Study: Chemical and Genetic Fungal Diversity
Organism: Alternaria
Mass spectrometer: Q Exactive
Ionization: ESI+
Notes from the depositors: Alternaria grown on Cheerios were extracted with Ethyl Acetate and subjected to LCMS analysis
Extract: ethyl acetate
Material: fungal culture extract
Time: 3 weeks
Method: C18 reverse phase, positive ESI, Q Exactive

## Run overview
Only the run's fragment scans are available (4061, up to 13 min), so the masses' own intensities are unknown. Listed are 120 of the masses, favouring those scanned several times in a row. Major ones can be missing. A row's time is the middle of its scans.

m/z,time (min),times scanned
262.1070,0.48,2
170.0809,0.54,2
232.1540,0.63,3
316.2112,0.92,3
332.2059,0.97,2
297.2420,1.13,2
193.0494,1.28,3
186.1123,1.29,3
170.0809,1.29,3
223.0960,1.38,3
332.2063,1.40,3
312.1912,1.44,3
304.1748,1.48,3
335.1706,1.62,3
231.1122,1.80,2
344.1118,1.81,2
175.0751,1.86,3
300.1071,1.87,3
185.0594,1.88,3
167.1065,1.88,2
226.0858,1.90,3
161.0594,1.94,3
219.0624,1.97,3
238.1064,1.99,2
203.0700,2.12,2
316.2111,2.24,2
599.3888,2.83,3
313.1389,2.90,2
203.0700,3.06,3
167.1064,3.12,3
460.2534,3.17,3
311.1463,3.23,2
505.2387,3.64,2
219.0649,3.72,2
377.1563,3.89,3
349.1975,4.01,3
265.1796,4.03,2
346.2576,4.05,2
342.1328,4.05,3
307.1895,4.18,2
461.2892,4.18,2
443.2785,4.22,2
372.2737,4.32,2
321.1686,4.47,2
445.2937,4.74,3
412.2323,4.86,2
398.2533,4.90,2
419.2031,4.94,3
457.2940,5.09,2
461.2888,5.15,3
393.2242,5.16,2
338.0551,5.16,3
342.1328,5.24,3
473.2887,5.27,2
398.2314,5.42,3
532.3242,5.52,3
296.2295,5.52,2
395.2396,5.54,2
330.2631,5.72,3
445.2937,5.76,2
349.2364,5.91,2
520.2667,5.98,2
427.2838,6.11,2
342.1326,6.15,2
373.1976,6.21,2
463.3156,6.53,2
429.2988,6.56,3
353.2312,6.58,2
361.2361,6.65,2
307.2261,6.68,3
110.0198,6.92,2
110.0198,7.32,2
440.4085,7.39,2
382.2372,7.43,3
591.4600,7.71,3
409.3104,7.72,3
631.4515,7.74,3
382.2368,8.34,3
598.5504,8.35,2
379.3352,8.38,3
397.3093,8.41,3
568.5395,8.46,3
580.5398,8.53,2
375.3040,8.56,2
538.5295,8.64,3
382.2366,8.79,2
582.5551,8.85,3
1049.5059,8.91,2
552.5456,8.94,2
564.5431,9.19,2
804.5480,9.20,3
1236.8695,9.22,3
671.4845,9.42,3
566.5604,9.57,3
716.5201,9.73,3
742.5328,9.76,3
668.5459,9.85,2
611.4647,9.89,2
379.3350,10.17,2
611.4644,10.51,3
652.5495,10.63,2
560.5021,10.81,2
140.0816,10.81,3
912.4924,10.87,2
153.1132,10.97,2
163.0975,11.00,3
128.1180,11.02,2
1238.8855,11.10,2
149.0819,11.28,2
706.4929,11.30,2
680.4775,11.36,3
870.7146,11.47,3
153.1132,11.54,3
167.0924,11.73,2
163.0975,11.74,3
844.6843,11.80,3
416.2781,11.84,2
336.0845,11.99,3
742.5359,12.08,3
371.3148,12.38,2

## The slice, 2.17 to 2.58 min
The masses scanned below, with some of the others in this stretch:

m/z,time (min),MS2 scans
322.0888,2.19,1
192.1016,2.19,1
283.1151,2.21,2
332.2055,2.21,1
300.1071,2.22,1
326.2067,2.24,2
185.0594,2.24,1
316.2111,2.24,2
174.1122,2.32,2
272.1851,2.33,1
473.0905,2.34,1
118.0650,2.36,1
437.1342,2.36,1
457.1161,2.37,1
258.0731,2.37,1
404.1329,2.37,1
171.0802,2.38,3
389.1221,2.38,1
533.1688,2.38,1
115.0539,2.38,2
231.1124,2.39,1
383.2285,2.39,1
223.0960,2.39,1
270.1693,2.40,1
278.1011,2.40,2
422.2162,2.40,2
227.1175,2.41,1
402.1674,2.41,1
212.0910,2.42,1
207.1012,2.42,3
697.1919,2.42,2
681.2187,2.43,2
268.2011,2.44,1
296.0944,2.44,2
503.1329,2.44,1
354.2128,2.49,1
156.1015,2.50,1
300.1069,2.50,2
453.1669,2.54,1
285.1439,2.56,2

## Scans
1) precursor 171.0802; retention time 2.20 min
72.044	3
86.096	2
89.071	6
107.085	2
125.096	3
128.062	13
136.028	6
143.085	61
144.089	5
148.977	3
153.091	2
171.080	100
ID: Likely formula C12H10O ([M+H]+, ion C12H11O+). (p = 0.84).
Fragment ions: 128.062: C10H8+•; 143.085: C11H11+ loss of CO; 171.080: C12H11O+ precursor

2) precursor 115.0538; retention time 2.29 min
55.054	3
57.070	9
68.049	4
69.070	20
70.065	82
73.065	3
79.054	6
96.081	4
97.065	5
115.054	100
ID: No annotation.

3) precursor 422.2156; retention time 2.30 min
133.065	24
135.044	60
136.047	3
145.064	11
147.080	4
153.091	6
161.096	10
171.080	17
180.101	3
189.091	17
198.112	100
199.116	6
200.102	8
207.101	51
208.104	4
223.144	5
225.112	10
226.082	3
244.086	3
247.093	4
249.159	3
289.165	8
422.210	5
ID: Composition C22H32NO7+; not identified further. (p = 0.93).
Fragment ions: 133.065: C9H9O+; 135.044: C8H7O2+; 145.064: C10H9O+; 147.080: C10H11O+; 153.091: C9H13O2+; 161.096: C11H13O+; 171.080: C12H11O+; 189.091: C12H13O2+; 198.112: C10H16NO3+; 207.101: C12H15O3+; 225.112: C12H17O4+

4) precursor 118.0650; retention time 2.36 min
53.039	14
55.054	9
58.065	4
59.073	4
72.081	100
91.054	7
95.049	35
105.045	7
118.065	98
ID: Tentative composition C8H8N+.

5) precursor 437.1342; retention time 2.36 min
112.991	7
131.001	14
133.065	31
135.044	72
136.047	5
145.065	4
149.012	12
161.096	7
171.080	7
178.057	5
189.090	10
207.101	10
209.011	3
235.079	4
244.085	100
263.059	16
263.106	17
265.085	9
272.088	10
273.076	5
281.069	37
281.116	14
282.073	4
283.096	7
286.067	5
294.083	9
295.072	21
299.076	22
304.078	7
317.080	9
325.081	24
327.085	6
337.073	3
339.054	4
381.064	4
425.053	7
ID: Tentative composition C18H26N2NaO7S+. Another ion of the same compound would help confirm this. (p = 0.56).
Fragment ions: 112.991: CH5O4S+; 133.065: C9H9O+; 135.044: C8H7O2+; 145.065: C10H9O+; 161.096: C11H13O+; 189.090: C12H13O2+; 207.101: C12H15O3+; 244.085: C7H18NO6S+; 263.059: C10H15O6S+; 263.106: C10H19N2O4S+; 272.088: C13H15NNaO4+; 281.069: C10H17O7S+; 281.116: C10H21N2O5S+; 286.067: C13H13NNaO5+; 295.072: C11H16N2NaO4S+; 304.078: C13H15NNaO6+; 317.080: C12H17N2O6S+; 325.081: C12H18N2NaO5S+

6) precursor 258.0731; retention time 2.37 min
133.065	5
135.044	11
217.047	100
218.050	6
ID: Tentative composition C12H13NNaO4+. Another ion of the same compound would help confirm this. (p = 0.75).
Fragment ions: 133.065: C9H9O+; 135.044: C8H7O2+; 217.047: C10H10NaO4+ loss of C2H3N

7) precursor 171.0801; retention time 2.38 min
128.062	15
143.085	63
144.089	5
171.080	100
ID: Composition C12H11O+; not identified further. (p = 1.00). Class: Naphthalenes.
Fragment ions: 128.062: C10H8+•; 143.085: C11H11+ loss of CO; 171.080: C12H11O+ precursor

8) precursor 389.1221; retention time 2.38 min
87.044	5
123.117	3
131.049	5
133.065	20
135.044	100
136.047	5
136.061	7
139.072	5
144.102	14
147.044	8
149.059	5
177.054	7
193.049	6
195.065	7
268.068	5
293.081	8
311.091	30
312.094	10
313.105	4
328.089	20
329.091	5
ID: Likely formula C20H20O8 ([M+H]+, ion C20H21O8+). (p = 0.73).
Fragment ions: 87.044: C4H7O2+; 131.049: C9H7O+; 133.065: C9H9O+; 135.044: C8H7O2+; 147.044: C9H7O2+; 149.059: C9H9O2+; 177.054: C10H9O3+; 193.049: C10H9O4+; 195.065: C10H11O4+; 293.081: C18H13O4+; 311.091: C18H15O5+ loss of C2H6O3

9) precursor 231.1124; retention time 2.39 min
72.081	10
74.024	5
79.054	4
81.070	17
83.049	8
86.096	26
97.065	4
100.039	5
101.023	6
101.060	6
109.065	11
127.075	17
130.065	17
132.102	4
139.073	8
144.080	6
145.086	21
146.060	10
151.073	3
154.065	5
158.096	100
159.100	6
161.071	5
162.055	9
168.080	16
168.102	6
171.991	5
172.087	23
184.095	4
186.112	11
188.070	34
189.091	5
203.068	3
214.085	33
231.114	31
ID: Likely Tetrahydroharman-3-carboxylic acid, CC1NC(C(=O)O)Cc2c1[nH]c1ccccc21 (C13H14N2O2, [M+H]+). (p = 0.87). Class: Harmala alkaloids.
Fragment ions: 72.081: C4H10N+; 74.024: C2H4NO2+; 79.054: C6H7+; 81.070: C6H9+; 83.049: C5H7O+; 100.039: C4H6NO2+; 101.060: C5H9O2+; 109.065: C7H9O+; 127.075: C7H11O2+; 130.065: C9H8N+ indolylmethyl (quinolinium); 144.080: C10H10N+ loss of C3H5NO2; 146.060: C9H8NO+ loss of C4H7NO; 154.065: C11H8N+ loss of C2H7NO2; 158.096: C11H12N+ loss of C2H3NO2; 161.071: C9H9N2O+ loss of C4H6O; 162.055: C9H8NO2+ loss of C4H7N; 168.080: C12H10N+ loss of CH5NO2; 188.070: C11H10NO2+ loss of C2H5N; 189.091: C12H13O2+ loss of CH2N2; 214.085: C13H12NO2+ loss of NH3; 231.114: C13H15N2O2+ precursor
Possible structures for C13H14N2O2 [M+H]+ (probability): 87% Tetrahydroharman-3-carboxylic acid, CC1NC(C(=O)O)Cc2c1[nH]c1ccccc21; 13% not listed

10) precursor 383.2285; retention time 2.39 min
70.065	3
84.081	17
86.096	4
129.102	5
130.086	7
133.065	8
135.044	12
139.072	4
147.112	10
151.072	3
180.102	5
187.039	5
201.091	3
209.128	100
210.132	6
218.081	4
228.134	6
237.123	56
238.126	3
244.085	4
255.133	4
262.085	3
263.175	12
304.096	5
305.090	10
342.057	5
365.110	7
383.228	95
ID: Likely formula C18H30N4O5 ([M+H]+, ion C18H31N4O5+). (p = 0.72). Class: Carboxylic acids and derivatives.
Fragment ions: 84.081: C5H10N+; 129.102: C6H13N2O+; 130.086: C6H12NO2+; 133.065: C9H9O+; 135.044: C8H7O2+; 147.112: C6H15N2O2+; 180.102: C10H14NO2+; 187.039: C11H7O3+; 209.128: C11H17N2O2+; 228.134: C10H18N3O3+; 237.123: C12H17N2O3+; 263.175: C15H23N2O2+; 383.228: C18H31N4O5+ precursor

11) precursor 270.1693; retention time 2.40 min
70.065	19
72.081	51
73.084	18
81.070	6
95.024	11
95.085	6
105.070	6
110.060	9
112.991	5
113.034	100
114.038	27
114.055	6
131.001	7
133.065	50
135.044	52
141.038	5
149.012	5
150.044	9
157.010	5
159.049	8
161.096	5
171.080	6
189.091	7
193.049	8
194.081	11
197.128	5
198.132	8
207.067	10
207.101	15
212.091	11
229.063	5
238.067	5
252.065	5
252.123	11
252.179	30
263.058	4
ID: Low-mass fragments fit 114.055 C5H8NO2+, 110.060 C6H8NO+, 105.070 C8H9+, 95.085 C7H11+, 81.070 C6H9+, 72.081 C4H10N+, 70.065 C4H8N+.

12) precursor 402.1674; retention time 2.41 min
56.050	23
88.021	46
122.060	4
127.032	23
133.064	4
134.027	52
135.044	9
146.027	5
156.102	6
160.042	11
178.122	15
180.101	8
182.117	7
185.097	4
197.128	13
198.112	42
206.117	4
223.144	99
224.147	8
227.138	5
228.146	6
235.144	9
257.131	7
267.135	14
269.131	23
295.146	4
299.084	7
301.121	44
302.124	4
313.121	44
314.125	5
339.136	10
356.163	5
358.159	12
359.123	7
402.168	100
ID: Likely formula C17H27N3O6S ([M+H]+, ion C17H28N3O6S+). (p = 0.92). Class: Carboxylic acids and derivatives.
Fragment ions: 56.050: C3H6N+; 88.021: C3H6NS+; 122.060: C7H8NO+; 127.032: C5H7N2S+; 134.027: C4H8NO2S+; 135.044: C8H7O2+; 146.027: C5H8NO2S+; 156.102: C8H14NO2+; 160.042: C6H10NO2S+; 178.122: C11H16NO+; 180.101: C10H14NO2+; 182.117: C10H16NO2+; 197.128: C10H17N2O2+; 198.112: C10H16NO3+; 206.117: C12H16NO2+; 223.144: C12H19N2O2+; 227.138: C11H19N2O3+; 235.144: C13H19N2O2+; 257.131: C12H21N2O2S+; 269.131: C13H21N2O2S+; 299.084: C16H15N2O2S+; 301.121: C13H21N2O4S+; 313.121: C14H21N2O4S+ loss of C3H7NO2; 339.136: C16H23N2O4S+ loss of CH5NO2; 356.163: C16H26N3O4S+ loss of CH2O2; 402.168: C17H28N3O6S+ precursor

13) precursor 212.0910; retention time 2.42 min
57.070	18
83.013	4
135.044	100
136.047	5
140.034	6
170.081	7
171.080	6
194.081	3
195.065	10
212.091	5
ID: Composition C10H14NO4+; not identified further. (p = 1.00).
Fragment ions: 57.070: C4H9+; 83.013: C4H3O2+; 135.044: C8H7O2+ loss of C2H7NO2; 170.081: C8H12NO3+ loss of C2H2O; 195.065: C10H11O4+ loss of NH3; 212.091: C10H14NO4+ precursor

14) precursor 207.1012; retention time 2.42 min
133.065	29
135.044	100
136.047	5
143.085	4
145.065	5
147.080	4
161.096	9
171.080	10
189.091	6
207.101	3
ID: Composition C12H15O3+; not identified further. (p = 1.00).
Fragment ions: 133.065: C9H9O+ loss of C3H6O2; 135.044: C8H7O2+ loss of C4H8O; 143.085: C11H11+ loss of CH2O2 + H2O; 145.065: C10H9O+ loss of C2H6O2; 161.096: C11H13O+ loss of CH2O2; 171.080: C12H11O+ loss of 2 H2O; 189.091: C12H13O2+ loss of H2O; 207.101: C12H15O3+ precursor

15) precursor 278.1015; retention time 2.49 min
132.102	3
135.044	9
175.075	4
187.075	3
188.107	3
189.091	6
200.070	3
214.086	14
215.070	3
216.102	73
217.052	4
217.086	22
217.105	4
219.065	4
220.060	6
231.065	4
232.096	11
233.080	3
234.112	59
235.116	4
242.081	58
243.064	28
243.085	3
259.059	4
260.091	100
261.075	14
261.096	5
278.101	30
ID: Composition C14H16NO5+; not identified further. (p = 0.99).
Fragment ions: 135.044: C8H7O2+; 189.091: C12H13O2+ loss of C2H3NO3; 214.086: C13H12NO2+ loss of CH2O2 + H2O; 216.102: C13H14NO2+ loss of CH2O3; 217.086: C13H13O3+ loss of CH3NO2; 219.065: C12H11O4+ loss of C2H5NO; 220.060: C11H10NO4+ loss of C3H6O; 231.065: C13H11O4+ loss of CH5NO; 232.096: C13H14NO3+ loss of CH2O2; 234.112: C13H16NO3+ loss of CO2; 242.081: C14H12NO3+ loss of 2 H2O; 243.064: C14H11O4+ loss of H2O + NH3; 260.091: C14H14NO4+ loss of H2O; 261.075: C14H13O5+ loss of NH3; 278.101: C14H16NO5+ precursor

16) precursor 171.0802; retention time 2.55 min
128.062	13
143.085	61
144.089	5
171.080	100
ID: Composition C12H11O+; not identified further. (p = 1.00). Class: Naphthalenes.
Fragment ions: 128.062: C10H8+•; 143.085: C11H11+ loss of CO; 171.080: C12H11O+ precursor

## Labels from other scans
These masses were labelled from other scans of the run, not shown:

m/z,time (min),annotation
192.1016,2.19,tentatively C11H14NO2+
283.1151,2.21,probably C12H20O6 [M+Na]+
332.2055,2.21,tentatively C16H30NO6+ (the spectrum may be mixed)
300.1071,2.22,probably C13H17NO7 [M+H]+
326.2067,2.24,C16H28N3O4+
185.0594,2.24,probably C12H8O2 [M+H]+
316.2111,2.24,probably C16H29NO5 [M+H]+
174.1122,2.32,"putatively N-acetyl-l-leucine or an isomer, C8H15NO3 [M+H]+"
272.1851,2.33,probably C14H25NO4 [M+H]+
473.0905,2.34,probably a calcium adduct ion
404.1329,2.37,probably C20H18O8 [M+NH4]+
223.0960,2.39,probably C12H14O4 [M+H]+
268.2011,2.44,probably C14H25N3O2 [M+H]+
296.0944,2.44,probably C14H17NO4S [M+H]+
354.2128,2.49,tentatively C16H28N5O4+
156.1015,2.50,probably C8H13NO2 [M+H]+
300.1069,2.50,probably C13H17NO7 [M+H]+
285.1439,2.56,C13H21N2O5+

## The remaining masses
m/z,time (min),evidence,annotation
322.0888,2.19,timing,probably [M+Na]+ of the molecule that gives 300.1071 (C13H17NO7)
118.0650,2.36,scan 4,tentatively C8H8N+
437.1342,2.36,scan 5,tentatively C18H26N2NaO7S+
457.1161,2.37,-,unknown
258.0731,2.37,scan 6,tentatively C12H13NNaO4+
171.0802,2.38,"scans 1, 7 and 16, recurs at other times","probably C12H10O [M+H]+ (perhaps background, or a peak's tail)"
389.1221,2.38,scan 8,probably C20H20O8 [M+H]+
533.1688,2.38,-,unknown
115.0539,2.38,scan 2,unknown
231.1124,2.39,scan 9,"likely Tetrahydroharman-3-carboxylic acid, C13H14N2O2 [M+H]+"
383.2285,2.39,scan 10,probably C18H30N4O5 [M+H]+
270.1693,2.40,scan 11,unknown
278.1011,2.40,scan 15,C14H16NO5+
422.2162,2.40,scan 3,C22H32NO7+
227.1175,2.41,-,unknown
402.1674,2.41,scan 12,probably C17H27N3O6S [M+H]+
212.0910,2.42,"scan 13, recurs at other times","C10H14NO4+ (perhaps background, or a peak's tail)"
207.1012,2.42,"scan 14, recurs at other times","C12H15O3+ (perhaps background, or a peak's tail)"
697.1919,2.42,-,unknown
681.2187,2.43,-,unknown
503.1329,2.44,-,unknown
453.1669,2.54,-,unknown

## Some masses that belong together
- At 2.22 min, 2 masses probably come from one molecule, C13H17NO7: 300.1071 [M+H]+ and 322.0888 [M+Na]+.